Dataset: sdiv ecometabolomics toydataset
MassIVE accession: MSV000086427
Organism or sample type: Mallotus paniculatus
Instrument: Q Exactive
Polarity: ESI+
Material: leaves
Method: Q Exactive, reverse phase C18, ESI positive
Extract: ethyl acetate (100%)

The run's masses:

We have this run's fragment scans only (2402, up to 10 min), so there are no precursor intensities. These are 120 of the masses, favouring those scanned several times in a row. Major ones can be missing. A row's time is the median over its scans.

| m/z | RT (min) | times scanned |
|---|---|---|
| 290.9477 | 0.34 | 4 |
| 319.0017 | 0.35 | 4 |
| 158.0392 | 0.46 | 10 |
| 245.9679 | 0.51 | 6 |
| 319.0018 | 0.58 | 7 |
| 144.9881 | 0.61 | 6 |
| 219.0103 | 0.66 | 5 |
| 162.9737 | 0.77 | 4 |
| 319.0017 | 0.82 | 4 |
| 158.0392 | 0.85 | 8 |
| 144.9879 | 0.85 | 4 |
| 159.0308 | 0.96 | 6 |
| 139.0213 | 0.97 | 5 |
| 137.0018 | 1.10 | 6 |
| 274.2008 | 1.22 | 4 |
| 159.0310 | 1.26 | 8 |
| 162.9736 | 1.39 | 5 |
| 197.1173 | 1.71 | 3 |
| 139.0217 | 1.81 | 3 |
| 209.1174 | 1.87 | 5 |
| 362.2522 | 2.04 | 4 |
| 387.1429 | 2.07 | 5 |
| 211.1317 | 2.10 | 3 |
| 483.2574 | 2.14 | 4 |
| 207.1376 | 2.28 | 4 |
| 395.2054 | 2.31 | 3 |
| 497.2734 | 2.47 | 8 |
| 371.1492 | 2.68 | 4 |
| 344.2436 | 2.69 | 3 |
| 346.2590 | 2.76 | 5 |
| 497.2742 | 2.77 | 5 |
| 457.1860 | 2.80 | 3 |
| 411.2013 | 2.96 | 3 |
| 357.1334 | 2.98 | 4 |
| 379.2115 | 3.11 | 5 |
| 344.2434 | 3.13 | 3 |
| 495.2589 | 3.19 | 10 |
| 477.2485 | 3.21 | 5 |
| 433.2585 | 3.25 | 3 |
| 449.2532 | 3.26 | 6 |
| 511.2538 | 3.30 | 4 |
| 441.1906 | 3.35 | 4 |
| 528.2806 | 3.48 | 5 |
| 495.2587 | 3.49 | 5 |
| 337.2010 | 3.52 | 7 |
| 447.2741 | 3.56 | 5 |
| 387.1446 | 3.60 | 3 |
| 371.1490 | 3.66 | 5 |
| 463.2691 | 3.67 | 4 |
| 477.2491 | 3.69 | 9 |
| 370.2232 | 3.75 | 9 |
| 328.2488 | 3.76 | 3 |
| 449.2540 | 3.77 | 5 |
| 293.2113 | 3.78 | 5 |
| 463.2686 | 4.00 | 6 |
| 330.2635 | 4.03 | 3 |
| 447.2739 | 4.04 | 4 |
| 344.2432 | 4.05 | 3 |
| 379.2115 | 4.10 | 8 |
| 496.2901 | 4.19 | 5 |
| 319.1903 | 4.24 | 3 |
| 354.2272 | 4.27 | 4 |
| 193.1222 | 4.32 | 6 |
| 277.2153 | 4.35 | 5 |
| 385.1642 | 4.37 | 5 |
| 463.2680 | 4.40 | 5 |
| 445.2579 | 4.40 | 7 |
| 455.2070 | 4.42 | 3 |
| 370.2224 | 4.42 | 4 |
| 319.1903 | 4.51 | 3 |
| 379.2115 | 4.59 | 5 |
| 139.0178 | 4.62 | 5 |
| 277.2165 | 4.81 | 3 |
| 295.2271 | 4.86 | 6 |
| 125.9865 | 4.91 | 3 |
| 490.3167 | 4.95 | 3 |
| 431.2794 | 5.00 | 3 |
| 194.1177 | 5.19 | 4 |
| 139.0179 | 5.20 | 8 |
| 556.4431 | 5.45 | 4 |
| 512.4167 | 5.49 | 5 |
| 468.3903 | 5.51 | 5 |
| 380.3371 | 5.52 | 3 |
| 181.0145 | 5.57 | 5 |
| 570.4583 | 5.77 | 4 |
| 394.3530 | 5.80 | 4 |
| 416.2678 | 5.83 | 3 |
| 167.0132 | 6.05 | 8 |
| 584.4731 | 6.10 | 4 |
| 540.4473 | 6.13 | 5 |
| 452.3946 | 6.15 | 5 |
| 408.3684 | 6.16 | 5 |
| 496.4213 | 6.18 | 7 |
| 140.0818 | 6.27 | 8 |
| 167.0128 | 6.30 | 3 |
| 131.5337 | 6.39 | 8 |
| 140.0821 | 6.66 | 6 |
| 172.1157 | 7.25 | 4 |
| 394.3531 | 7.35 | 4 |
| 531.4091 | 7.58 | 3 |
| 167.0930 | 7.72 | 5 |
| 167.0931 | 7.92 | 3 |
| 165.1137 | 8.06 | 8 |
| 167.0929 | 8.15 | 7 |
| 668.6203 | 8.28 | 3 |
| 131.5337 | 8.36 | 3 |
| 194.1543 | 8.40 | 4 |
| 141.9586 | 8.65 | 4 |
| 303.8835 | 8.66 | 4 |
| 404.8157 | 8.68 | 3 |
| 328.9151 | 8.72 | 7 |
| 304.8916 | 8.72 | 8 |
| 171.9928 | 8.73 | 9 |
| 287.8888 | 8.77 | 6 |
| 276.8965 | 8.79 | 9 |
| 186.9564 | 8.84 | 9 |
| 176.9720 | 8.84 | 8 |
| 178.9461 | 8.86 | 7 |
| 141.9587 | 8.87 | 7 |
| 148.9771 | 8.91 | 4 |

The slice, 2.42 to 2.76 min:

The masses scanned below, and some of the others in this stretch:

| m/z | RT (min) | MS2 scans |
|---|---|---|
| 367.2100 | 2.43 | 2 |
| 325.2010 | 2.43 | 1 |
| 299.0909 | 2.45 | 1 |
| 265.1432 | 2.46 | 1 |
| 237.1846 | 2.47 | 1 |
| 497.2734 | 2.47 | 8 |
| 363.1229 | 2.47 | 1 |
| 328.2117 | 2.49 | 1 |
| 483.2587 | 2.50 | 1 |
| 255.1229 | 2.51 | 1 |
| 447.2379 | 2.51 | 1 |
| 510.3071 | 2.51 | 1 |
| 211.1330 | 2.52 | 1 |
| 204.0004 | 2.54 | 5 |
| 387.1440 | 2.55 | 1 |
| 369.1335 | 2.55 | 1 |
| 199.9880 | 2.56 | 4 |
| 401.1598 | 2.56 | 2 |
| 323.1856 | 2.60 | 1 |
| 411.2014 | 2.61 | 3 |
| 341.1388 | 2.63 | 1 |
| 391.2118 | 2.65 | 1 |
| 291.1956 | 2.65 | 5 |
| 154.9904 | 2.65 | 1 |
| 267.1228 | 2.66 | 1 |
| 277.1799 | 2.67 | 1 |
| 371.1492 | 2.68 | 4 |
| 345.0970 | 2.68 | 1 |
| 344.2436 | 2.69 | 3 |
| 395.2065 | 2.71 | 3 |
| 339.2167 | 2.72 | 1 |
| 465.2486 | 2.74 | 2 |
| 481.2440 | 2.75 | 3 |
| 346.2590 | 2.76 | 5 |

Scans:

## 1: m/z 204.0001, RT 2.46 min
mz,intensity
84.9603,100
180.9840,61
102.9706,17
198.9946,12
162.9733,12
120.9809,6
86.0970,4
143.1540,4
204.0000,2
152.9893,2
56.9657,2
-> Likely inorganic or metal-containing ion.

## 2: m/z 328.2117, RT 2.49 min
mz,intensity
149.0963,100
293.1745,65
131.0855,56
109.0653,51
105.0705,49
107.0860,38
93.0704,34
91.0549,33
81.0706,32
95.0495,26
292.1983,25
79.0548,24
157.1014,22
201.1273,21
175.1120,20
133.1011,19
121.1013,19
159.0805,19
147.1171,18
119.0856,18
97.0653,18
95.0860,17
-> Ion formula probably C17H30NO5+.
Peaks: 79.0548 = C6H7+ | 81.0706 = C6H9+ | 91.0549 = C7H7+ | 93.0704 = C7H9+ | 95.0495 = C6H7O+ | 95.0860 = C7H11+ | 97.0653 = C6H9O+ | 105.0705 = C8H9+ | 107.0860 = C8H11+ | 109.0653 = C7H9O+ | 119.0856 = C9H11+ | 121.1013 = C9H13+ | 131.0855 = C10H11+ | 133.1011 = C10H13+ | 147.1171 = C11H15+ | 149.0963 = C10H13O+ | 157.1014 = C12H13+ | 159.0805 = C11H11O+ | 175.1120 = C12H15O+ | 201.1273 = C14H17O+ | 293.1745 = C17H25O4+ loss of H2O + NH3

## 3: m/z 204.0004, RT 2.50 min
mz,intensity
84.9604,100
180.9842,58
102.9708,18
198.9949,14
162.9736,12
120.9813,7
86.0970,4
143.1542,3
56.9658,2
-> Likely inorganic or metal-containing ion.

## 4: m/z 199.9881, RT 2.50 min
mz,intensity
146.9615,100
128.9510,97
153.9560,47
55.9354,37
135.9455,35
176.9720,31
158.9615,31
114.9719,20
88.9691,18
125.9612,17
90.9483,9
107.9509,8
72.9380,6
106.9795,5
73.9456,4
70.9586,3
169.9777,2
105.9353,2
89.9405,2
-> Likely inorganic or metal-containing ion.

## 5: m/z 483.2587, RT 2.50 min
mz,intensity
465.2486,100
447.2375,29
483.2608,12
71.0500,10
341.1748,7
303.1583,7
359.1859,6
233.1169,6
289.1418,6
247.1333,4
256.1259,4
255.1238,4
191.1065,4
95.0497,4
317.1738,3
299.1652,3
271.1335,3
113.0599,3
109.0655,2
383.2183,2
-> Losses from the precursor: H2O to 465.2486, 2 H2O to 447.2375. Small ions: 71.0500 C4H7O+. Tentative formulas, best first: C26H35N4O5+, score 0.08.

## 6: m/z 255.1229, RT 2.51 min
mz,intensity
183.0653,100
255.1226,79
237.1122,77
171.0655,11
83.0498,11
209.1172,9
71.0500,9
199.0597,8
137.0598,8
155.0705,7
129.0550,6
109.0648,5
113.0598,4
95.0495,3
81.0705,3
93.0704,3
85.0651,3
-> The ion is C13H19O5+.
Peaks: 71.0500 = C4H7O+ | 83.0498 = C5H7O+ | 109.0648 = C7H9O+ | 113.0598 = C6H9O2+ | 129.0550 = C6H9O3+ | 137.0598 = C8H9O2+ | 155.0705 = C8H11O3+ | 171.0655 = C8H11O4+ loss of C5H8O | 183.0653 = C9H11O4+ loss of C4H8O | 199.0597 = C9H11O5+ loss of C4H8 | 209.1172 = C12H17O3+ loss of CH2O2 | 237.1122 = C13H17O4+ loss of H2O | 255.1226 = C13H19O5+ precursor

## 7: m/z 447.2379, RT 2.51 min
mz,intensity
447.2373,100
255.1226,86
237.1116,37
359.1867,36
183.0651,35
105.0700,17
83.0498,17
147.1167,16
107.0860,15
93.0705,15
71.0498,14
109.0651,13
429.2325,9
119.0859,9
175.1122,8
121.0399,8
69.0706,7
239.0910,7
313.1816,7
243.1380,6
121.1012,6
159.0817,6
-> Ion formula probably C25H35O7+.
Peaks: 69.0706 = C5H9+ | 71.0498 = C4H7O+ | 83.0498 = C5H7O+ | 93.0705 = C7H9+ | 105.0700 = C8H9+ | 107.0860 = C8H11+ | 109.0651 = C7H9O+ | 119.0859 = C9H11+ | 121.1012 = C9H13+ | 147.1167 = C11H15+ | 159.0817 = C11H11O+ | 175.1122 = C12H15O+ | 183.0651 = C9H11O4+ | 237.1116 = C13H17O4+ | 239.0910 = C12H15O5+ | 243.1380 = C16H19O2+ | 255.1226 = C13H19O5+ | 313.1816 = C20H25O3+ | 359.1867 = C21H27O5+ loss of C4H8O2 | 447.2373 = C25H35O7+ precursor

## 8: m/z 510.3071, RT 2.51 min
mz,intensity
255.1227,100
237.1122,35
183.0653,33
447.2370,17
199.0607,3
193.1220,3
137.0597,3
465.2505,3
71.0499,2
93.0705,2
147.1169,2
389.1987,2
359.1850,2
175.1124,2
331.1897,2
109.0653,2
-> Tentative formulas, best first: C27H44NO8+, score 0.68. If C27H44NO8+: assigned product ions: 447.2370 C25H35O7+, 255.1227 C13H19O5+, 237.1122 C13H17O4+, 183.0653 C9H11O4+.

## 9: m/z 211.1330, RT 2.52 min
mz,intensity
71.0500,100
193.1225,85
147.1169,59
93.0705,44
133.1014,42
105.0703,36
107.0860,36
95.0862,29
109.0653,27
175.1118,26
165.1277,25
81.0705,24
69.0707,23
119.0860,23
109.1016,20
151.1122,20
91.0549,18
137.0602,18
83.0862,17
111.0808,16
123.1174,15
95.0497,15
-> The ion is C12H19O3+.
Peaks: 69.0707 = C5H9+ | 71.0500 = C4H7O+ | 81.0705 = C6H9+ | 83.0862 = C6H11+ | 91.0549 = C7H7+ | 93.0705 = C7H9+ | 95.0497 = C6H7O+ | 95.0862 = C7H11+ | 105.0703 = C8H9+ | 107.0860 = C8H11+ | 109.0653 = C7H9O+ | 109.1016 = C8H13+ | 111.0808 = C7H11O+ | 119.0860 = C9H11+ loss of C3H8O3 | 123.1174 = C9H15+ loss of C3H4O3 | 133.1014 = C10H13+ loss of C2H6O3 | 137.0602 = C8H9O2+ loss of C4H10O | 147.1169 = C11H15+ loss of CH2O2 + H2O | 151.1122 = C10H15O+ loss of C2H4O2 | 165.1277 = C11H17O+ loss of CH2O2 | 175.1118 = C12H15O+ loss of 2 H2O | 193.1225 = C12H17O2+ loss of H2O

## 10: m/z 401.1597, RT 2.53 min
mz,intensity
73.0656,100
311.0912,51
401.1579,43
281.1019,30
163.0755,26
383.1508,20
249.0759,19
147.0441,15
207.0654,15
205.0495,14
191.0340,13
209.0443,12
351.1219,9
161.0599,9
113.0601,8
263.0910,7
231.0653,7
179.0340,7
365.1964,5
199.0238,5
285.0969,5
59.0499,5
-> Ion formula probably C22H25O7+.
Peaks: 59.0499 = C3H7O+ | 73.0656 = C4H9O+ | 113.0601 = C6H9O2+ | 147.0441 = C9H7O2+ | 161.0599 = C10H9O2+ | 163.0755 = C10H11O2+ | 179.0340 = C9H7O4+ | 191.0340 = C10H7O4+ | 199.0238 = C8H7O6+ | 205.0495 = C11H9O4+ | 207.0654 = C11H11O4+ | 209.0443 = C10H9O5+ | 231.0653 = C13H11O4+ | 249.0759 = C13H13O5+ | 263.0910 = C14H15O5+ | 281.1019 = C14H17O6+ | 285.0969 = C13H17O7+ | 311.0912 = C18H15O5+ loss of C4H10O2 | 351.1219 = C21H19O5+ | 383.1508 = C22H23O6+ loss of H2O | 401.1579 = C22H25O7+ precursor

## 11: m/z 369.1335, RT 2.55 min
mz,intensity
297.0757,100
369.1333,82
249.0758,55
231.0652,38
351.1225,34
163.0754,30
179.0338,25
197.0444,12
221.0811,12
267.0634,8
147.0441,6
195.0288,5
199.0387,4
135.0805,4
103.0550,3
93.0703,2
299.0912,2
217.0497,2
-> The ion is C21H21O6+.
Peaks: 135.0805 = C9H11O+ | 147.0441 = C9H7O2+ | 163.0754 = C10H11O2+ | 179.0338 = C9H7O4+ | 195.0288 = C9H7O5+ | 197.0444 = C9H9O5+ | 199.0387 = C12H7O3+ | 221.0811 = C12H13O4+ | 231.0652 = C13H11O4+ | 249.0758 = C13H13O5+ | 297.0757 = C17H13O5+ loss of C4H8O | 351.1225 = C21H19O5+ loss of H2O | 369.1333 = C21H21O6+ precursor

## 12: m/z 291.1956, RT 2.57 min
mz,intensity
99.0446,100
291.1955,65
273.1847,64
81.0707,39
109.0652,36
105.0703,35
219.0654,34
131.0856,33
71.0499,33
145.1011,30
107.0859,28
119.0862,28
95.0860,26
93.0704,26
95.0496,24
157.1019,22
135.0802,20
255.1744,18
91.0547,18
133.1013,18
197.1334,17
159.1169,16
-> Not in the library, but it fragments like nandrolone (CC12CCC3C4=C(CCC3C1CCC2O)CC(=O)CC4) offset by +15.9949 = +O. Ion C18H27O3+, neutral C18H26O3. The scaffold is a hypothesis.
Peaks: 71.0499 = C4H7O+ | 81.0707 = C6H9+ | 91.0547 = C7H7+ | 93.0704 = C7H9+ | 95.0496 = C6H7O+ | 95.0860 = C7H11+ | 99.0446 = C5H7O2+ | 105.0703 = C8H9+ | 107.0859 = C8H11+ | 109.0652 = C7H9O+ | 119.0862 = C9H11+ | 131.0856 = C10H11+ | 133.1013 = C10H13+ | 135.0802 = C9H11O+ | 145.1011 = C11H13+ | 157.1019 = C12H13+ | 159.1169 = C12H15+ | 197.1334 = C15H17+ | 255.1744 = C18H23O+ loss of 2 H2O | 273.1847 = C18H25O2+ loss of H2O | 291.1955 = C18H27O3+ precursor

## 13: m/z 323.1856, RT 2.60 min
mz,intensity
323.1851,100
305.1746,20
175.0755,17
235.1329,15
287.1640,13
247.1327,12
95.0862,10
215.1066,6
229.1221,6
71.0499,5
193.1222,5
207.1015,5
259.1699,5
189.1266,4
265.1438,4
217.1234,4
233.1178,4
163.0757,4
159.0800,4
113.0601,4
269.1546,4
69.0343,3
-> C18H27O5+; most likely C18H26O5 as [M+H]+. No structure assigned.
Peaks: 69.0343 = C4H5O+ | 71.0499 = C4H7O+ | 95.0862 = C7H11+ | 113.0601 = C6H9O2+ | 159.0800 = C11H11O+ | 163.0757 = C10H11O2+ | 175.0755 = C11H11O2+ | 193.1222 = C12H17O2+ | 207.1015 = C12H15O3+ | 217.1234 = C14H17O2+ | 229.1221 = C15H17O2+ | 233.1178 = C14H17O3+ loss of C4H10O2 | 235.1329 = C14H19O3+ loss of C4H8O2 | 247.1327 = C15H19O3+ loss of C3H8O2 | 259.1699 = C17H23O2+ loss of CH2O2 + H2O | 265.1438 = C15H21O4+ loss of C3H6O | 269.1546 = C18H21O2+ loss of 3 H2O | 287.1640 = C18H23O3+ loss of 2 H2O | 305.1746 = C18H25O4+ loss of H2O | 323.1851 = C18H27O5+ precursor

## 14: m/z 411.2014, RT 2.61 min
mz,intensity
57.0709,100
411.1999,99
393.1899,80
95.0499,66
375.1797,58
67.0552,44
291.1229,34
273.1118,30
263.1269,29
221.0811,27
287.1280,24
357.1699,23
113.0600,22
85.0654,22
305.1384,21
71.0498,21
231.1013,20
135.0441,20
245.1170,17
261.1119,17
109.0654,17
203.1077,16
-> C21H31O8+; most likely C21H30O8 as [M+H]+. No structure assigned.
Peaks: 57.0709 = C4H9+ | 67.0552 = C5H7+ | 71.0498 = C4H7O+ | 85.0654 = C5H9O+ | 95.0499 = C6H7O+ | 109.0654 = C7H9O+ | 113.0600 = C6H9O2+ | 135.0441 = C8H7O2+ | 203.1077 = C13H15O2+ | 221.0811 = C12H13O4+ | 231.1013 = C14H15O3+ | 245.1170 = C15H17O3+ | 261.1119 = C15H17O4+ | 263.1269 = C15H19O4+ | 291.1229 = C16H19O5+ | 305.1384 = C17H21O5+ | 357.1699 = C21H25O5+ loss of 3 H2O | 375.1797 = C21H27O6+ loss of 2 H2O | 393.1899 = C21H29O7+ loss of H2O | 411.1999 = C21H31O8+ precursor

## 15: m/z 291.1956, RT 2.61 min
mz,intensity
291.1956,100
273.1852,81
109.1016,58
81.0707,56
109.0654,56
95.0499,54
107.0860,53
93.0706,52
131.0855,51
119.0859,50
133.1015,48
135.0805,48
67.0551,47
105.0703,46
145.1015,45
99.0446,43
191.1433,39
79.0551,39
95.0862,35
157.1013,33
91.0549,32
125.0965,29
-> Level 3: related to the [M+H]+ ion of nandrolone, CC12CCC3C4=C(CCC3C1CCC2O)CC(=O)CC4, with +O (+15.9949 Da). Formula C18H26O3, [M+H]+. The link is tentative.
Peaks: 67.0551 = C5H7+ | 79.0551 = C6H7+ | 81.0707 = C6H9+ | 91.0549 = C7H7+ | 93.0706 = C7H9+ | 95.0499 = C6H7O+ | 95.0862 = C7H11+ | 99.0446 = C5H7O2+ | 105.0703 = C8H9+ | 107.0860 = C8H11+ | 109.0654 = C7H9O+ | 109.1016 = C8H13+ | 119.0859 = C9H11+ | 125.0965 = C8H13O+ | 131.0855 = C10H11+ | 133.1015 = C10H13+ | 135.0805 = C9H11O+ | 145.1015 = C11H13+ | 157.1013 = C12H13+ | 191.1433 = C13H19O+ | 273.1852 = C18H25O2+ loss of H2O | 291.1956 = C18H27O3+ precursor

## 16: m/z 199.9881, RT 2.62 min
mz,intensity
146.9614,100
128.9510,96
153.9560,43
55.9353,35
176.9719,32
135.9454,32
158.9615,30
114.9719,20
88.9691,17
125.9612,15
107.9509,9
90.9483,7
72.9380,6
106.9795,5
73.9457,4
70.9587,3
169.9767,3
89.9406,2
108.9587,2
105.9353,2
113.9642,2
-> Likely inorganic or metal-containing ion.

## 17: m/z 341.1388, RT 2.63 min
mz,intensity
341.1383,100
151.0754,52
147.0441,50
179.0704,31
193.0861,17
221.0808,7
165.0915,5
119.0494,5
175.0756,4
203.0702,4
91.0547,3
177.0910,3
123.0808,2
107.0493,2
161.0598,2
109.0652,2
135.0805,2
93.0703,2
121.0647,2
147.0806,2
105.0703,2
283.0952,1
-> C20H21O5+; most likely C20H20O5 as [M+H]+. No structure assigned.
Peaks: 91.0547 = C7H7+ | 107.0493 = C7H7O+ | 119.0494 = C8H7O+ | 123.0808 = C8H11O+ | 147.0441 = C9H7O2+ | 151.0754 = C9H11O2+ | 165.0915 = C10H13O2+ | 175.0756 = C11H11O2+ | 177.0910 = C11H13O2+ | 179.0704 = C10H11O3+ | 193.0861 = C11H13O3+ | 203.0702 = C12H11O3+ | 221.0808 = C12H13O4+ | 341.1383 = C20H21O5+ precursor

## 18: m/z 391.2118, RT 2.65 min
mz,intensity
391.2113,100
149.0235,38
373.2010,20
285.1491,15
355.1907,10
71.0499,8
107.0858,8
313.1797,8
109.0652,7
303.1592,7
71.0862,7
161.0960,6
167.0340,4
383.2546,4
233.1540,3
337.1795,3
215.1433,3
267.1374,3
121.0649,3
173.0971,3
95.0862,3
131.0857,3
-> The ion is C22H31O6+.
Peaks: 71.0499 = C4H7O+ | 71.0862 = C5H11+ | 95.0862 = C7H11+ | 107.0858 = C8H11+ | 109.0652 = C7H9O+ | 121.0649 = C8H9O+ | 131.0857 = C10H11+ | 149.0235 = C8H5O3+ | 161.0960 = C11H13O+ | 167.0340 = C8H7O4+ | 173.0971 = C12H13O+ | 215.1433 = C15H19O+ | 233.1540 = C15H21O2+ | 285.1491 = C18H21O3+ | 303.1592 = C18H23O4+ loss of C4H8O2 | 313.1797 = C20H25O3+ loss of C2H6O3 | 337.1795 = C22H25O3+ loss of 3 H2O | 355.1907 = C22H27O4+ loss of 2 H2O | 373.2010 = C22H29O5+ loss of H2O | 391.2113 = C22H31O6+ precursor

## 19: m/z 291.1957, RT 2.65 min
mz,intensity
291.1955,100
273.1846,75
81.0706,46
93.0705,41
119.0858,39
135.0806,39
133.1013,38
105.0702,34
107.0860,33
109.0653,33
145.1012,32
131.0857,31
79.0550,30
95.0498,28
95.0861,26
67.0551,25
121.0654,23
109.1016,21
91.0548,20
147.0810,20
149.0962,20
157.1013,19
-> The ion is C18H27O3+.
Peaks: 67.0551 = C5H7+ | 79.0550 = C6H7+ | 81.0706 = C6H9+ | 91.0548 = C7H7+ | 93.0705 = C7H9+ | 95.0498 = C6H7O+ | 95.0861 = C7H11+ | 105.0702 = C8H9+ | 107.0860 = C8H11+ | 109.0653 = C7H9O+ | 109.1016 = C8H13+ | 119.0858 = C9H11+ | 121.0654 = C8H9O+ | 131.0857 = C10H11+ | 133.1013 = C10H13+ | 135.0806 = C9H11O+ | 145.1012 = C11H13+ | 147.0810 = C10H11O+ | 149.0962 = C10H13O+ | 157.1013 = C12H13+ | 273.1846 = C18H25O2+ loss of H2O | 291.1955 = C18H27O3+ precursor

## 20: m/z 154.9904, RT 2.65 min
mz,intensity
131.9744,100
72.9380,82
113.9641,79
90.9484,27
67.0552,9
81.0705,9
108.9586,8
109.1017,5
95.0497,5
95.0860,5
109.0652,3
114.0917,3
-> Likely inorganic or metal-containing ion.

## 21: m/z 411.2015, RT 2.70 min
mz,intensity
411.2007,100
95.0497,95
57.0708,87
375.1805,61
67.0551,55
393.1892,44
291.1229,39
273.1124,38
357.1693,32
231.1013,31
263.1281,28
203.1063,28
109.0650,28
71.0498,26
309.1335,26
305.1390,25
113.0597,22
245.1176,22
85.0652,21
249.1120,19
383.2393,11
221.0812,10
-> C21H31O8+; most likely C21H30O8 as [M+H]+. No structure assigned.
Peaks: 57.0708 = C4H9+ | 67.0551 = C5H7+ | 71.0498 = C4H7O+ | 85.0652 = C5H9O+ | 95.0497 = C6H7O+ | 109.0650 = C7H9O+ | 113.0597 = C6H9O2+ | 203.1063 = C13H15O2+ | 221.0812 = C12H13O4+ | 231.1013 = C14H15O3+ | 245.1176 = C15H17O3+ | 249.1120 = C14H17O4+ | 263.1281 = C15H19O4+ | 291.1229 = C16H19O5+ | 305.1390 = C17H21O5+ | 309.1335 = C16H21O6+ | 357.1693 = C21H25O5+ loss of 3 H2O | 375.1805 = C21H27O6+ loss of 2 H2O | 411.2007 = C21H31O8+ precursor

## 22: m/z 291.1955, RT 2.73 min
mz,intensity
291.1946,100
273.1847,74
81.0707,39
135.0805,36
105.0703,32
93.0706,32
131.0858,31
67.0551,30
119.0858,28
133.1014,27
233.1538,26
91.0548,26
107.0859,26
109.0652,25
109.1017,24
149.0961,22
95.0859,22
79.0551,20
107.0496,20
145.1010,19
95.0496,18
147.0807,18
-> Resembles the [M+H]+ spectrum of 8-[3-oxo-2-[(E)-pent-2-enyl]cyclopenten-1-yl]octanoic acid (CCC=CCC1=C(CCCCCCCC(=O)O)CCC1=O, m/z 293.2111); the precursor differs by -H2. So [M+H]+ of C18H26O3. Reads as two fewer hydrogens (one more ring or double bond). The formula is firmer than the structure.
Peaks: 79.0551 = C6H7+ | 81.0707 = C6H9+ | 91.0548 = C7H7+ | 93.0706 = C7H9+ | 95.0496 = C6H7O+ | 95.0859 = C7H11+ | 105.0703 = C8H9+ | 107.0496 = C7H7O+ | 107.0859 = C8H11+ | 109.0652 = C7H9O+ | 109.1017 = C8H13+ | 119.0858 = C9H11+ | 131.0858 = C10H11+ | 133.1014 = C10H13+ | 135.0805 = C9H11O+ | 145.1010 = C11H13+ | 147.0807 = C10H11O+ | 149.0961 = C10H13O+ | 233.1538 = C15H21O2+ loss of C3H6O | 273.1847 = C18H25O2+ loss of H2O | 291.1946 = C18H27O3+ precursor

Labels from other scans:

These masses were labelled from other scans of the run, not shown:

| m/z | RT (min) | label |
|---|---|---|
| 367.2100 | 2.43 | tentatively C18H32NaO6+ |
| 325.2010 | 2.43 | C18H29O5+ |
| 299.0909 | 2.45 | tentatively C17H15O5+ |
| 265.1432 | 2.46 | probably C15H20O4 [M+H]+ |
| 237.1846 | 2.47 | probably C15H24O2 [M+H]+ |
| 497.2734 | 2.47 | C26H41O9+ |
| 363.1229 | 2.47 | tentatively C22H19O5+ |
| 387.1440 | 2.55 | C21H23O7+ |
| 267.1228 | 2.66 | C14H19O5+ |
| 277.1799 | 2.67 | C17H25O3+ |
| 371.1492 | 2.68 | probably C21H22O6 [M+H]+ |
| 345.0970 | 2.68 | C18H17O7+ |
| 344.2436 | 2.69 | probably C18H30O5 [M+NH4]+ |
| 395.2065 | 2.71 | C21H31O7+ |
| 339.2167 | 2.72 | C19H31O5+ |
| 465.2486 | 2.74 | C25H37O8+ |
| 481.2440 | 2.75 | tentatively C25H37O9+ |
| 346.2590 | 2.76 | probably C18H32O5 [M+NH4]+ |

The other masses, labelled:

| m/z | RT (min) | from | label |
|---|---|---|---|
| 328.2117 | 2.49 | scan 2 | tentatively C17H30NO5+ |
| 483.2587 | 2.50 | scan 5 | unknown |
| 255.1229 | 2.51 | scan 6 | C13H19O5+ |
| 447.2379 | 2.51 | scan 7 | tentatively C25H35O7+ |
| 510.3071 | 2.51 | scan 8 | unknown |
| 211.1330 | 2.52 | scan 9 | C12H19O3+ |
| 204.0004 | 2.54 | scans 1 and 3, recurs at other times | probably an inorganic or metal-containing ion (perhaps background, or a peak's tail) |
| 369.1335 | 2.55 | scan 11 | C21H21O6+ |
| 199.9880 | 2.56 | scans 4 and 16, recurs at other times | probably an inorganic or metal-containing ion (perhaps background, or a peak's tail) |
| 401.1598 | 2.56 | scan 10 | tentatively C22H25O7+ |
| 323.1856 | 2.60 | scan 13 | probably C18H26O5 [M+H]+ |
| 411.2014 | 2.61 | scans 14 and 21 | probably C21H30O8 [M+H]+ |
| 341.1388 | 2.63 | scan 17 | probably C20H20O5 [M+H]+ |
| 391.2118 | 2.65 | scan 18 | C22H31O6+ |
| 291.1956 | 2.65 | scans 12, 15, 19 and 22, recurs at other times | probably C18H26O3 [M+H]+ (perhaps background, or a peak's tail) |
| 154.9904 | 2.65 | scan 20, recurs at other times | probably an inorganic or metal-containing ion (perhaps background, or a peak's tail) |